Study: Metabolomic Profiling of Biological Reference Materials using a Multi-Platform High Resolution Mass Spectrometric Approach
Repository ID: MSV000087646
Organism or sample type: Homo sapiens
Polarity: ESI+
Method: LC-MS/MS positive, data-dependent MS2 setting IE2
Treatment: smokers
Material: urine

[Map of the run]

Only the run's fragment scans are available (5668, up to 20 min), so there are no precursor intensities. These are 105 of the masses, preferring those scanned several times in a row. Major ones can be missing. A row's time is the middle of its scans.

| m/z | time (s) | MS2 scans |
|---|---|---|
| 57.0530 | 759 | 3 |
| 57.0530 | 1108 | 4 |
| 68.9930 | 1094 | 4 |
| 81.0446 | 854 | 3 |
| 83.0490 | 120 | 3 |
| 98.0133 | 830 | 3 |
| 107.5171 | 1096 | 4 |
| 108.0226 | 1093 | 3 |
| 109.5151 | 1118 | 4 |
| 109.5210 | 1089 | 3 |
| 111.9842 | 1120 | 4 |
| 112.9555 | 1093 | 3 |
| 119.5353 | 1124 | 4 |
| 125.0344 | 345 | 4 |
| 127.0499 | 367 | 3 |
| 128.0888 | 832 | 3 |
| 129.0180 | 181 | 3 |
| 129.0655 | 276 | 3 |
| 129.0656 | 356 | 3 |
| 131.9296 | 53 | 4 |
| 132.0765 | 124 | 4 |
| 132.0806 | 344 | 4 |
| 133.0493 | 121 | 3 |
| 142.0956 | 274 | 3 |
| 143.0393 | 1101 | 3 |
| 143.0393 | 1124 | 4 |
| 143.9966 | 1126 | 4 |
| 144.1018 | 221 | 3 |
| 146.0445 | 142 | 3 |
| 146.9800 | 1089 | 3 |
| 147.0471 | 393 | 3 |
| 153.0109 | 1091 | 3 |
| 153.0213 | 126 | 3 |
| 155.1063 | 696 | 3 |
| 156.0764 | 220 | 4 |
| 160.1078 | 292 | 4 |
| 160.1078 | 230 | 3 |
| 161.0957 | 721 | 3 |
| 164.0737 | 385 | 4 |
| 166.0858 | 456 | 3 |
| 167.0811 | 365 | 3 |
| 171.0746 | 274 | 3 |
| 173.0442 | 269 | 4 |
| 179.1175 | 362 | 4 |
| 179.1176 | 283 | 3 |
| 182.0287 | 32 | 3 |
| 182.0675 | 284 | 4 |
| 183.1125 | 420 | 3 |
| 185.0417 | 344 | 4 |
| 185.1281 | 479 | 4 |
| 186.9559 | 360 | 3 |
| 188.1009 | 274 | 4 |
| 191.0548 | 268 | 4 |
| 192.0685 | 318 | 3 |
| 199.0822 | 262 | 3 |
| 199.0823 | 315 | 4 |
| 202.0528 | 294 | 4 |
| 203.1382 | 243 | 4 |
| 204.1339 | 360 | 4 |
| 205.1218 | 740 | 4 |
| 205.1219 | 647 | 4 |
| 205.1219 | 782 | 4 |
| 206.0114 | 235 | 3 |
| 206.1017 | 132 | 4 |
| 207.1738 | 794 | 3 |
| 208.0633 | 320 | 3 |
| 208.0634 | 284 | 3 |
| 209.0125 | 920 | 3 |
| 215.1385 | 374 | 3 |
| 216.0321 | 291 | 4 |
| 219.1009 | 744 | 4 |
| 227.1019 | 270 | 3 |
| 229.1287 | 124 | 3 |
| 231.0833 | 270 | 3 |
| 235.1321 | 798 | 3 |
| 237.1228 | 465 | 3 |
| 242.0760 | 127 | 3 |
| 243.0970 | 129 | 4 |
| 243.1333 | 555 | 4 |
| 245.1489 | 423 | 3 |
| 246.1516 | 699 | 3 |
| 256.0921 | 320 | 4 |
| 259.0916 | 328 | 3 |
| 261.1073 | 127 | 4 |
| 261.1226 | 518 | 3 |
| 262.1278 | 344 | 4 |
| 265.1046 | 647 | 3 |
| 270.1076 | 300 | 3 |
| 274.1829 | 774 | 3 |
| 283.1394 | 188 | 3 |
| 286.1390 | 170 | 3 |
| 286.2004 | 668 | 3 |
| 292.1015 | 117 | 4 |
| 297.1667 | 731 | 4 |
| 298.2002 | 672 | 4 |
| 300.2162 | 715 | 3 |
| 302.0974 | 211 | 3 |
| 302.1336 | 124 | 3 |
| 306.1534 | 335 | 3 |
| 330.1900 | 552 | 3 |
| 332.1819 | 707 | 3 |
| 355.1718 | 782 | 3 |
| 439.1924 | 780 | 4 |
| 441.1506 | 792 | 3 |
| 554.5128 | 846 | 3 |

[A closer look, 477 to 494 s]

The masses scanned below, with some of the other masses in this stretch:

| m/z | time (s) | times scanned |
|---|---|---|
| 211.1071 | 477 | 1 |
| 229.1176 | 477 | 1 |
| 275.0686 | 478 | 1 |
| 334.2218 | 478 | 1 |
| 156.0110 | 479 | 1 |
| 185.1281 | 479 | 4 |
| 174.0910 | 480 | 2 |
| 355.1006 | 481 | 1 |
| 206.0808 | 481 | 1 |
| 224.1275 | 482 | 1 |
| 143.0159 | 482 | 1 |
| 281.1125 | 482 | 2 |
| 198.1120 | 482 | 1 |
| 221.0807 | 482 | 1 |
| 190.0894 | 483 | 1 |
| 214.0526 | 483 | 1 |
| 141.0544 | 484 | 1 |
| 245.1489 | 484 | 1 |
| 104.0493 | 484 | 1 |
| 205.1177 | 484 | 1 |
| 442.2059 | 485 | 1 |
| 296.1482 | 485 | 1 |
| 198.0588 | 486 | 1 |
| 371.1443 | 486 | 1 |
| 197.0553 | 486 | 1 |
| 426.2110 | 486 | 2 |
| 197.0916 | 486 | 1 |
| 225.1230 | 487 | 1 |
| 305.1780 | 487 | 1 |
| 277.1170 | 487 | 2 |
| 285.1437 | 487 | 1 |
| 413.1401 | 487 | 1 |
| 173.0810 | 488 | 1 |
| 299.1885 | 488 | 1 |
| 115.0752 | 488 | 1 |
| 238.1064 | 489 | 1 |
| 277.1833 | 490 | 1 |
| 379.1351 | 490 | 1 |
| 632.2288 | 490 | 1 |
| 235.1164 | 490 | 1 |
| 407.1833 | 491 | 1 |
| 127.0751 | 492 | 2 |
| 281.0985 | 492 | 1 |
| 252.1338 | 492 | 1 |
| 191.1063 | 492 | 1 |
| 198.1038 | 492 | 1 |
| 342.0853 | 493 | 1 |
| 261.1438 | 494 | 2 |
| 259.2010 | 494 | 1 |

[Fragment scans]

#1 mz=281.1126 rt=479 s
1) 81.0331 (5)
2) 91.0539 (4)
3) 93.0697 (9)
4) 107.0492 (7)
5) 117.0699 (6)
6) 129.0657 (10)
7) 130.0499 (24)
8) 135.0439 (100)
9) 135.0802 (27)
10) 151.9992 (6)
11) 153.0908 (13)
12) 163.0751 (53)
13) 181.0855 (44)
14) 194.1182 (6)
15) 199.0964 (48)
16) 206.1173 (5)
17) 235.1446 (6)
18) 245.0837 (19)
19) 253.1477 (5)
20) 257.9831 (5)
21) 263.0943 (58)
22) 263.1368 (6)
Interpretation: C13H17N2O5+; most likely C13H16N2O5 as [M+H]+. No structure assigned. Likely class: Carboxylic acids and derivatives.
Assigned peaks:
- 81.0331: C5H5O+
- 91.0539: C7H7+
- 93.0697: C7H9+
- 107.0492: C7H7O+
- 117.0699: C9H9+
- 129.0657: C5H9N2O2+
- 130.0499: C5H8NO3+
- 135.0439: C8H7O2+
- 135.0802: C9H11O+
- 153.0908: C9H13O2+
- 163.0751: C10H11O2+
- 181.0855: C10H13O3+
- 194.1182: C11H16NO2+ (loss of C2HNO3)
- 199.0964: C10H15O4+ (loss of C3H2N2O)
- 206.1173: C12H16NO2+ (loss of CHNO3)

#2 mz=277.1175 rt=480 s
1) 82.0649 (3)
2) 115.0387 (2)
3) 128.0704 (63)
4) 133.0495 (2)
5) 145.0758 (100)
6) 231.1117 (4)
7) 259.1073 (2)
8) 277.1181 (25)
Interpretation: The ion is C14H17N2O4+.
Assigned peaks:
- 128.0704: C6H10NO2+
- 145.0758: C9H9N2+
- 277.1181: precursor

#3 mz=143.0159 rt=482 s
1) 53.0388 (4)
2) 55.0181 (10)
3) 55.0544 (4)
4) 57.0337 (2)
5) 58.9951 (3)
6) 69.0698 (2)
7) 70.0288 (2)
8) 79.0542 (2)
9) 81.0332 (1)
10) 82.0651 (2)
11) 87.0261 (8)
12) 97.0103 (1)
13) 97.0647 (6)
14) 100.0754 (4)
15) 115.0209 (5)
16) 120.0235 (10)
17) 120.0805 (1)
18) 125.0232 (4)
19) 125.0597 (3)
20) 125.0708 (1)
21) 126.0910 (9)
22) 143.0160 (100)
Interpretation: Mass differences fit CO to 115.0209, CH2O2 to 97.0103. Low-mass fragments fit 81.0332 C5H5O+, 79.0542 C6H7+, 70.0288 C3H4NO+, 57.0337 C3H5O+, 55.0544 C4H7+, 55.0181 C3H3O+, 53.0388 C4H5+.

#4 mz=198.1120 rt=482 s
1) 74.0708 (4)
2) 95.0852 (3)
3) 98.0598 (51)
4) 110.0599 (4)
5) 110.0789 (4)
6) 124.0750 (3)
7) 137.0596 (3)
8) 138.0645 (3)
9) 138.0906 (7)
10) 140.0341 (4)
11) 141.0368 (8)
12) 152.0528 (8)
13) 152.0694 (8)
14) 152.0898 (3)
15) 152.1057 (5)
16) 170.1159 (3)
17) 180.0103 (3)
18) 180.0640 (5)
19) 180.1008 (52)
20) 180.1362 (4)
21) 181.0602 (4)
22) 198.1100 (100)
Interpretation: Mass differences fit H2O to 180.1008, C2H6O to 152.0694, C2H4O2 to 138.0906. Tentative formulas, best first: C10H16NO3+, score 0.88. If right, neutral C10H15NO3, [M+H]+. Under C10H16NO3+: assigned product ions: 180.1008 C10H14NO2+, 140.0341 C6H6NO3+, 138.0906 C8H12NO+, 137.0596 C8H9O2+, 124.0750 C7H10NO+, 110.0599 C6H8NO+, 98.0598 C5H8NO+, 95.0852 C7H11+.

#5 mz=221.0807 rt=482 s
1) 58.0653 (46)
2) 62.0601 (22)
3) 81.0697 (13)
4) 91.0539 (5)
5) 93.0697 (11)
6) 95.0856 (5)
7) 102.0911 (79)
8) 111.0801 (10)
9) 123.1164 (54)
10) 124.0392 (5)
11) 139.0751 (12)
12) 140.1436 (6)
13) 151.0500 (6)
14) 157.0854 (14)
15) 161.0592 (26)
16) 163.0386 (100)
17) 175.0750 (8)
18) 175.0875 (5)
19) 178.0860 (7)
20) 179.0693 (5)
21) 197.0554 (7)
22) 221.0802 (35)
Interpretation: Best ion formula, uncertain: C12H13O4+.

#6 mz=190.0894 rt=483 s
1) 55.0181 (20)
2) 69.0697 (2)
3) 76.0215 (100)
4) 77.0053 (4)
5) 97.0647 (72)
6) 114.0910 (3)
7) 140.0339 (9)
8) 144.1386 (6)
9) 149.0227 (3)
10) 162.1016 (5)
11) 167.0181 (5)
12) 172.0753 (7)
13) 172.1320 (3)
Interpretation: Tentative formulas, best first: C8H16NO2S+, score 0.87. If right, neutral C8H15NO2S, [M+H]+. Under C8H16NO2S+: assigned product ions: 97.0647 C6H9O+, 77.0053 C2H5OS+, 76.0215 C2H6NS+, 55.0181 C3H3O+.

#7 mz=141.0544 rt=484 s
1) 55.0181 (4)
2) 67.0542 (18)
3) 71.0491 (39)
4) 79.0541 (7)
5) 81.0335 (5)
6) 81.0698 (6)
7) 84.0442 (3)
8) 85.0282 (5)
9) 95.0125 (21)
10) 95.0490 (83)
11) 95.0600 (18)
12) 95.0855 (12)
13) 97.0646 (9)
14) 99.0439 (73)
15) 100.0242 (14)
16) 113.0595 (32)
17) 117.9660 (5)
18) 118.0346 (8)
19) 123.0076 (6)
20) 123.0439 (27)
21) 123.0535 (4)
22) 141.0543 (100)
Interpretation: The ion is C7H9O3+.
Assigned peaks:
- 55.0181: C3H3O+ (loss of C4H6O2)
- 67.0542: C5H7+ (loss of C2H2O3)
- 71.0491: C4H7O+ (loss of C3H2O2)
- 79.0541: C6H7+ (loss of CH2O3)
- 81.0335: C5H5O+ (loss of C2H4O2)
- 85.0282: C4H5O2+ (loss of C3H4O)
- 95.0125: C5H3O2+ (loss of C2H6O)
- 95.0490: C6H7O+ (loss of CH2O2)
- 97.0646: C6H9O+ (loss of CO2)
- 99.0439: C5H7O2+ (loss of C2H2O)
- 113.0595: C6H9O2+ (loss of CO)
- 123.0439: C7H7O2+ (loss of H2O)
- 141.0543: precursor

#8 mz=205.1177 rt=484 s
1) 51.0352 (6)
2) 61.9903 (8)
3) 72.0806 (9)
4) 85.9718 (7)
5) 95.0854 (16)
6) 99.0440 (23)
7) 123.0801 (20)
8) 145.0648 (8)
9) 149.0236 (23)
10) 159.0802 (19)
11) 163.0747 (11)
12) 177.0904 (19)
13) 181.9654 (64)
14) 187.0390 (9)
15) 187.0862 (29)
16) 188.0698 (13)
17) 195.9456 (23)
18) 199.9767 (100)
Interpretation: Best ion formula, uncertain: C8H17N2O4+. Another ion of the same compound would help confirm this.

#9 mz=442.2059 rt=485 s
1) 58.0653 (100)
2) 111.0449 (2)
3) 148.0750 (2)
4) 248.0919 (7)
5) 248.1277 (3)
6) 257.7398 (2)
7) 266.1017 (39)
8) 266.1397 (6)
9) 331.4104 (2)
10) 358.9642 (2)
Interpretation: Best ion formula, uncertain: C21H32NO9+.
Assigned peaks:
- 58.0653: C3H8N+
- 248.0919: C13H14NO4+
- 266.1017: C13H16NO5+

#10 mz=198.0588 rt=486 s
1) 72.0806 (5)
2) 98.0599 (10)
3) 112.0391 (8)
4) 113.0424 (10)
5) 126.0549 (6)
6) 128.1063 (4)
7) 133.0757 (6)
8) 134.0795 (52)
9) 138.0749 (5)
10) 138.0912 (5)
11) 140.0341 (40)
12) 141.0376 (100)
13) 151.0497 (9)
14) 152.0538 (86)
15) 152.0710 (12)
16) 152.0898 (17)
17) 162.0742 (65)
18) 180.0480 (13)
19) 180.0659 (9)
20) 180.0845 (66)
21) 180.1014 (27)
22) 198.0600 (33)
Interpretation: The ion is C8H9N2O4+. What was isolated is the M+1 isotope of that ion.

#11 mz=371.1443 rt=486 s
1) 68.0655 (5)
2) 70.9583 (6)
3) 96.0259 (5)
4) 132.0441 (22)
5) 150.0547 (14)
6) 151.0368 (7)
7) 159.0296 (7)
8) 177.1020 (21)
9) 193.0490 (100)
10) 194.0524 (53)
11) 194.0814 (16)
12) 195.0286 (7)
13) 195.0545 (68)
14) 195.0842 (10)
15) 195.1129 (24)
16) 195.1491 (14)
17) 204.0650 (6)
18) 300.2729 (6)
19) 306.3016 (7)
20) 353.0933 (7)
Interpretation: Mass differences fit C6H8O6 to 195.1129. Tentative formulas, best first: C16H23N2O8+, score 0.43.

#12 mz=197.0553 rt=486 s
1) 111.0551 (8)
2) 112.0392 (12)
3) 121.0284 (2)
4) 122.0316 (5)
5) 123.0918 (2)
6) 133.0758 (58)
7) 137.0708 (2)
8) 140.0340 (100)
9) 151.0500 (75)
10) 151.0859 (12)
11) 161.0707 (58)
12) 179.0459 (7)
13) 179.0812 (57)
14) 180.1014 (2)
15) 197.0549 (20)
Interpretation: [M+H]+ of C8H8N2O4; best candidate, uncertain: 2-[(3-hydroxypyridine-2-carbonyl)amino]acetic acid, O=C(O)CNC(=O)c1ncccc1O. Likely class: Carboxylic acids and derivatives.
Ranked candidates for C8H8N2O4 [M+H]+:
- 0.54 2-[(3-hydroxypyridine-2-carbonyl)amino]acetic acid, O=C(O)CNC(=O)c1ncccc1O
- 0.46 something else
Assigned peaks:
- 111.0551: C5H7N2O+ (loss of C3H2O3)
- 112.0392: C5H6NO2+ (loss of C3H3NO2)
- 140.0340: C6H6NO3+ (loss of C2H3NO)
- 151.0500: C7H7N2O2+ (loss of CH2O2)
- 197.0549: precursor

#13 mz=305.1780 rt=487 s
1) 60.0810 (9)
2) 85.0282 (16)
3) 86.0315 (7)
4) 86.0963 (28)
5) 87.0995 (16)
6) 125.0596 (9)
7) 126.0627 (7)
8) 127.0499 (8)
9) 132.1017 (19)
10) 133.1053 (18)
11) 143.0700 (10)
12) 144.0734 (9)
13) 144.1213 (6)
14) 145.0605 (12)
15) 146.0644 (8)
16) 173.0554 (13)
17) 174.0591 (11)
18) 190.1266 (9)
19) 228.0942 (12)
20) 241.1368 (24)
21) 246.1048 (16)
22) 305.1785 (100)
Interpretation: Mass differences fit C3H9N to 246.1048. Low-mass fragments fit 143.0700 C7H11O3+, 132.1017 C6H14NO2+, 86.0963 C5H12N+, 85.0282 C4H5O2+, 60.0810 C3H10N+. Often a marker: 86.0963 (leucine or isoleucine immonium), 85.0282 (the acylcarnitine marker); isomers are possible.

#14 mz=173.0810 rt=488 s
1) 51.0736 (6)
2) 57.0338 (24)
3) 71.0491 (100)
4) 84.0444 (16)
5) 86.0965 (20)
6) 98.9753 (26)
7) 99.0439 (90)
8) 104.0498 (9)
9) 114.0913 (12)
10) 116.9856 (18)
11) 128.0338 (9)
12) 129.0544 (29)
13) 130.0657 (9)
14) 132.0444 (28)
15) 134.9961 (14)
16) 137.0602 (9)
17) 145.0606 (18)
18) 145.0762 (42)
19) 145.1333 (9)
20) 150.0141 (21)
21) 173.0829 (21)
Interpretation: Low-mass fragments fit 145.0762 C9H9N2+, 145.0606 C5H9N2O3+, 129.0544 C6H9O3+, 128.0338 C5H6NO3+, 104.0498 C7H6N+, 99.0439 C5H7O2+, 71.0491 C4H7O+, 57.0338 C3H5O+.

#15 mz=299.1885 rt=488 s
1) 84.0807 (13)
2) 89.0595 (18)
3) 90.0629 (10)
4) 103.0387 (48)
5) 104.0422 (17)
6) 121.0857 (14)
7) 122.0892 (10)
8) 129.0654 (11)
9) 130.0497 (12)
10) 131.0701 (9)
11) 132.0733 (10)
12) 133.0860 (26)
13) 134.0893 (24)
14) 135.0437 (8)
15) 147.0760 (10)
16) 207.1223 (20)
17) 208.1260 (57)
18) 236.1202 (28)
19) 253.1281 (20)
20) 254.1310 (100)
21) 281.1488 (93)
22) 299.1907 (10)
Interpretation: Best ion formula, uncertain: C12H28NO7+. What was isolated is the M+1 isotope of that ion.

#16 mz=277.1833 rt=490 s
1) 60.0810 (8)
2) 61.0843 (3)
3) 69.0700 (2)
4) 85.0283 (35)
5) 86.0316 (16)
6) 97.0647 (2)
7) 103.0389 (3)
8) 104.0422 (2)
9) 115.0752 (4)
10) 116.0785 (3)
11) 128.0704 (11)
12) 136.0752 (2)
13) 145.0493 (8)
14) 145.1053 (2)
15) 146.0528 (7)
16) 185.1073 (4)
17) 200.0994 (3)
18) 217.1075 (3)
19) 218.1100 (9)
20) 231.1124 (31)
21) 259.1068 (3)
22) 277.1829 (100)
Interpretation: The ion is C13H26NO5+. What was isolated is the M+1 isotope of that ion.

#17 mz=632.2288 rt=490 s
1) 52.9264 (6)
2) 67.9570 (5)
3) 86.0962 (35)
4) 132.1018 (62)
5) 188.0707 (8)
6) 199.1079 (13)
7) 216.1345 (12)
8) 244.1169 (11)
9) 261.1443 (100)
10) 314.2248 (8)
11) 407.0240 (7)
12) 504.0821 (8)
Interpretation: Low-mass fragments fit 132.1018 C6H14NO2+, 86.0962 C5H12N+. Often a marker: 86.0962 (leucine or isoleucine immonium); isomers are possible.

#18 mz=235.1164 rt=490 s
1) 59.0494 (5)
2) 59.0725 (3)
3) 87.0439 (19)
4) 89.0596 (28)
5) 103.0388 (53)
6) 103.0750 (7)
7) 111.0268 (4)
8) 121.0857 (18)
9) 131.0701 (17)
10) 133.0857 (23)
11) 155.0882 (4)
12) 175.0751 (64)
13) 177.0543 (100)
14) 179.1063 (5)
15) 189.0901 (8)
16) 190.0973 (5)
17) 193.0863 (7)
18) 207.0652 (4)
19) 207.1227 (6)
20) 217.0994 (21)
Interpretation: Mass differences fit C6H10O4 to 89.0596. Low-mass fragments fit 133.0857 C6H13O3+, 131.0701 C6H11O3+, 121.0857 C5H13O3+, 103.0750 C5H11O2+, 103.0388 C4H7O3+, 89.0596 C4H9O2+, 87.0439 C4H7O2+, 59.0494 C3H7O+. Often a marker: 133.0857 (polyethylene glycol unit), 89.0596 (polyethylene glycol unit); isomers are possible.

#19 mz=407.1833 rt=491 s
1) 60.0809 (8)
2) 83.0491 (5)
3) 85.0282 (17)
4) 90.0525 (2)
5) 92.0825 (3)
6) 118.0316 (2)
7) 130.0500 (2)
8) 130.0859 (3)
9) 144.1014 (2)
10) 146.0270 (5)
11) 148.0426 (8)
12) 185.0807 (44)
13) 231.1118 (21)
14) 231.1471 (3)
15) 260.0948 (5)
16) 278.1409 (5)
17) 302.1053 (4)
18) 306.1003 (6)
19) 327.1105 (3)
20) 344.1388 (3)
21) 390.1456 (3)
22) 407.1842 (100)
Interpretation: Mass differences fit C5H7NO3 to 278.1409. Low-mass fragments fit 144.1014 C7H14NO2+, 130.0859 C6H12NO2+, 130.0500 C5H8NO3+, 85.0282 C4H5O2+, 83.0491 C5H7O+, 60.0809 C3H10N+. Often a marker: 85.0282 (the acylcarnitine marker); isomers are possible. Tentative formulas, best first: C17H31N2O7S+, score 0.09.

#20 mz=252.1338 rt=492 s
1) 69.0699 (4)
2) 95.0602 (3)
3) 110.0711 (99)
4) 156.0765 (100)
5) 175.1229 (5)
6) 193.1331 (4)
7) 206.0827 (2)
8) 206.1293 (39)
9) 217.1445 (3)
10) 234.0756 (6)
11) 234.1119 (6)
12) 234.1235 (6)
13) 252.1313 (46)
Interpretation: C12H18N3O3+; most likely C12H17N3O3 as [M+H]+. No structure assigned.
Ranked candidates for C12H17N3O3 [M+H]+:
- 0.17 CCCC=CC(=O)NC(Cc1cnc[nH]1)C(=O)O (in silico)
- 0.83 something else
Assigned peaks:
- 110.0711: C5H8N3+
- 156.0765: C6H10N3O2+ (loss of C6H8O)
- 175.1229: C11H15N2+ (loss of CH3NO3)
- 206.1293: C11H16N3O+ (loss of CH2O2)
- 234.1235: C12H16N3O2+ (loss of H2O)
- 252.1313: precursor

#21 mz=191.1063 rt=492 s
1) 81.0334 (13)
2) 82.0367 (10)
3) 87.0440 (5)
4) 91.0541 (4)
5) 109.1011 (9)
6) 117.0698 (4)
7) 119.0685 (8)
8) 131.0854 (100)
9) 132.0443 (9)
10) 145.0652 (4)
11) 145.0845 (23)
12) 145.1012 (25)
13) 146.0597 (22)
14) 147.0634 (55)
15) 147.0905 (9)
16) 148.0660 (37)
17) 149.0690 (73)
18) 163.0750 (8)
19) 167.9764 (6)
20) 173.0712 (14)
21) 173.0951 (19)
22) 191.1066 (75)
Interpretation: The ion is C12H15O2+. May be an in-source fragment.

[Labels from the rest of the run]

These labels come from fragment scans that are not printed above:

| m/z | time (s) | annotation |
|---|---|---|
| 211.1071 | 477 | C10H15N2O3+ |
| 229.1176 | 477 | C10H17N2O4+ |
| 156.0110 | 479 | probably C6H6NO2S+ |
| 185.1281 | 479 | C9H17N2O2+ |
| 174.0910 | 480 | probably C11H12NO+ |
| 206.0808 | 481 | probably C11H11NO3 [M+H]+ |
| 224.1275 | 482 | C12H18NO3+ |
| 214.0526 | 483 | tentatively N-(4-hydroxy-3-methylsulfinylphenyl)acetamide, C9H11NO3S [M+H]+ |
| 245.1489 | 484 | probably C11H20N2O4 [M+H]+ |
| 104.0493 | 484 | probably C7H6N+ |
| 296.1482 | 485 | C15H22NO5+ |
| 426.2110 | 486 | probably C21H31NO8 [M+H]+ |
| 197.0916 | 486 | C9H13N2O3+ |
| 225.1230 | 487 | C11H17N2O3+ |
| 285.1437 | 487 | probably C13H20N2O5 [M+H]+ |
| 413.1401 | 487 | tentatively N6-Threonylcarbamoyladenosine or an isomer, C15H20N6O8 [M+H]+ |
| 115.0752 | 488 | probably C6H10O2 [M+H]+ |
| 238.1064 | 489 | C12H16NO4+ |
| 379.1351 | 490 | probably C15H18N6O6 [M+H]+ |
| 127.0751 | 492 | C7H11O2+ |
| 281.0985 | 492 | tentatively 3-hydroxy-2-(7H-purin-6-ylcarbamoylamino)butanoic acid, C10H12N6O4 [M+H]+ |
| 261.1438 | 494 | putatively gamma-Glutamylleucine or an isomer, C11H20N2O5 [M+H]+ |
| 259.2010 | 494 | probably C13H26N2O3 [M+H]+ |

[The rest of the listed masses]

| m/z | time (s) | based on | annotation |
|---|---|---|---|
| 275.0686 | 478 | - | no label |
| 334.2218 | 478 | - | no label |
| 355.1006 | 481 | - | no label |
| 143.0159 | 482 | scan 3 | no label |
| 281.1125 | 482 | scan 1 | probably C13H16N2O5 [M+H]+ |
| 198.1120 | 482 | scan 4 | no label |
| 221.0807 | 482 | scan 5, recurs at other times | tentatively C12H13O4+ (perhaps background, or a peak's tail) |
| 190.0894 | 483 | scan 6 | no label |
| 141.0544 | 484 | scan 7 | C7H9O3+ |
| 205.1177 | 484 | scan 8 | tentatively C8H17N2O4+ |
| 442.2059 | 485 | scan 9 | tentatively C21H32NO9+ |
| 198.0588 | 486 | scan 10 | perhaps an isotope peak of C8H9N2O4+ |
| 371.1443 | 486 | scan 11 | no label |
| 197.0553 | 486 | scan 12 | tentatively 2-[(3-hydroxypyridine-2-carbonyl)amino]acetic acid, C8H8N2O4 [M+H]+ |
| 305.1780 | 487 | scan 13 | no label |
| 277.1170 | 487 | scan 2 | C14H17N2O4+ |
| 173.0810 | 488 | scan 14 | no label |
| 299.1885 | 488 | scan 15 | perhaps an isotope peak of C12H28NO7+ |
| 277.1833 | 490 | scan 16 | perhaps an isotope peak of C13H26NO5+ |
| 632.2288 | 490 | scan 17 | no label |
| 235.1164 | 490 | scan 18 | no label |
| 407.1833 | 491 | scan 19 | no label |
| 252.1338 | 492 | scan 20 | probably C12H17N3O3 [M+H]+ |
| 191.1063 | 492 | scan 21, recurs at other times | probably C12H15O2+ (perhaps background, or a peak's tail) |
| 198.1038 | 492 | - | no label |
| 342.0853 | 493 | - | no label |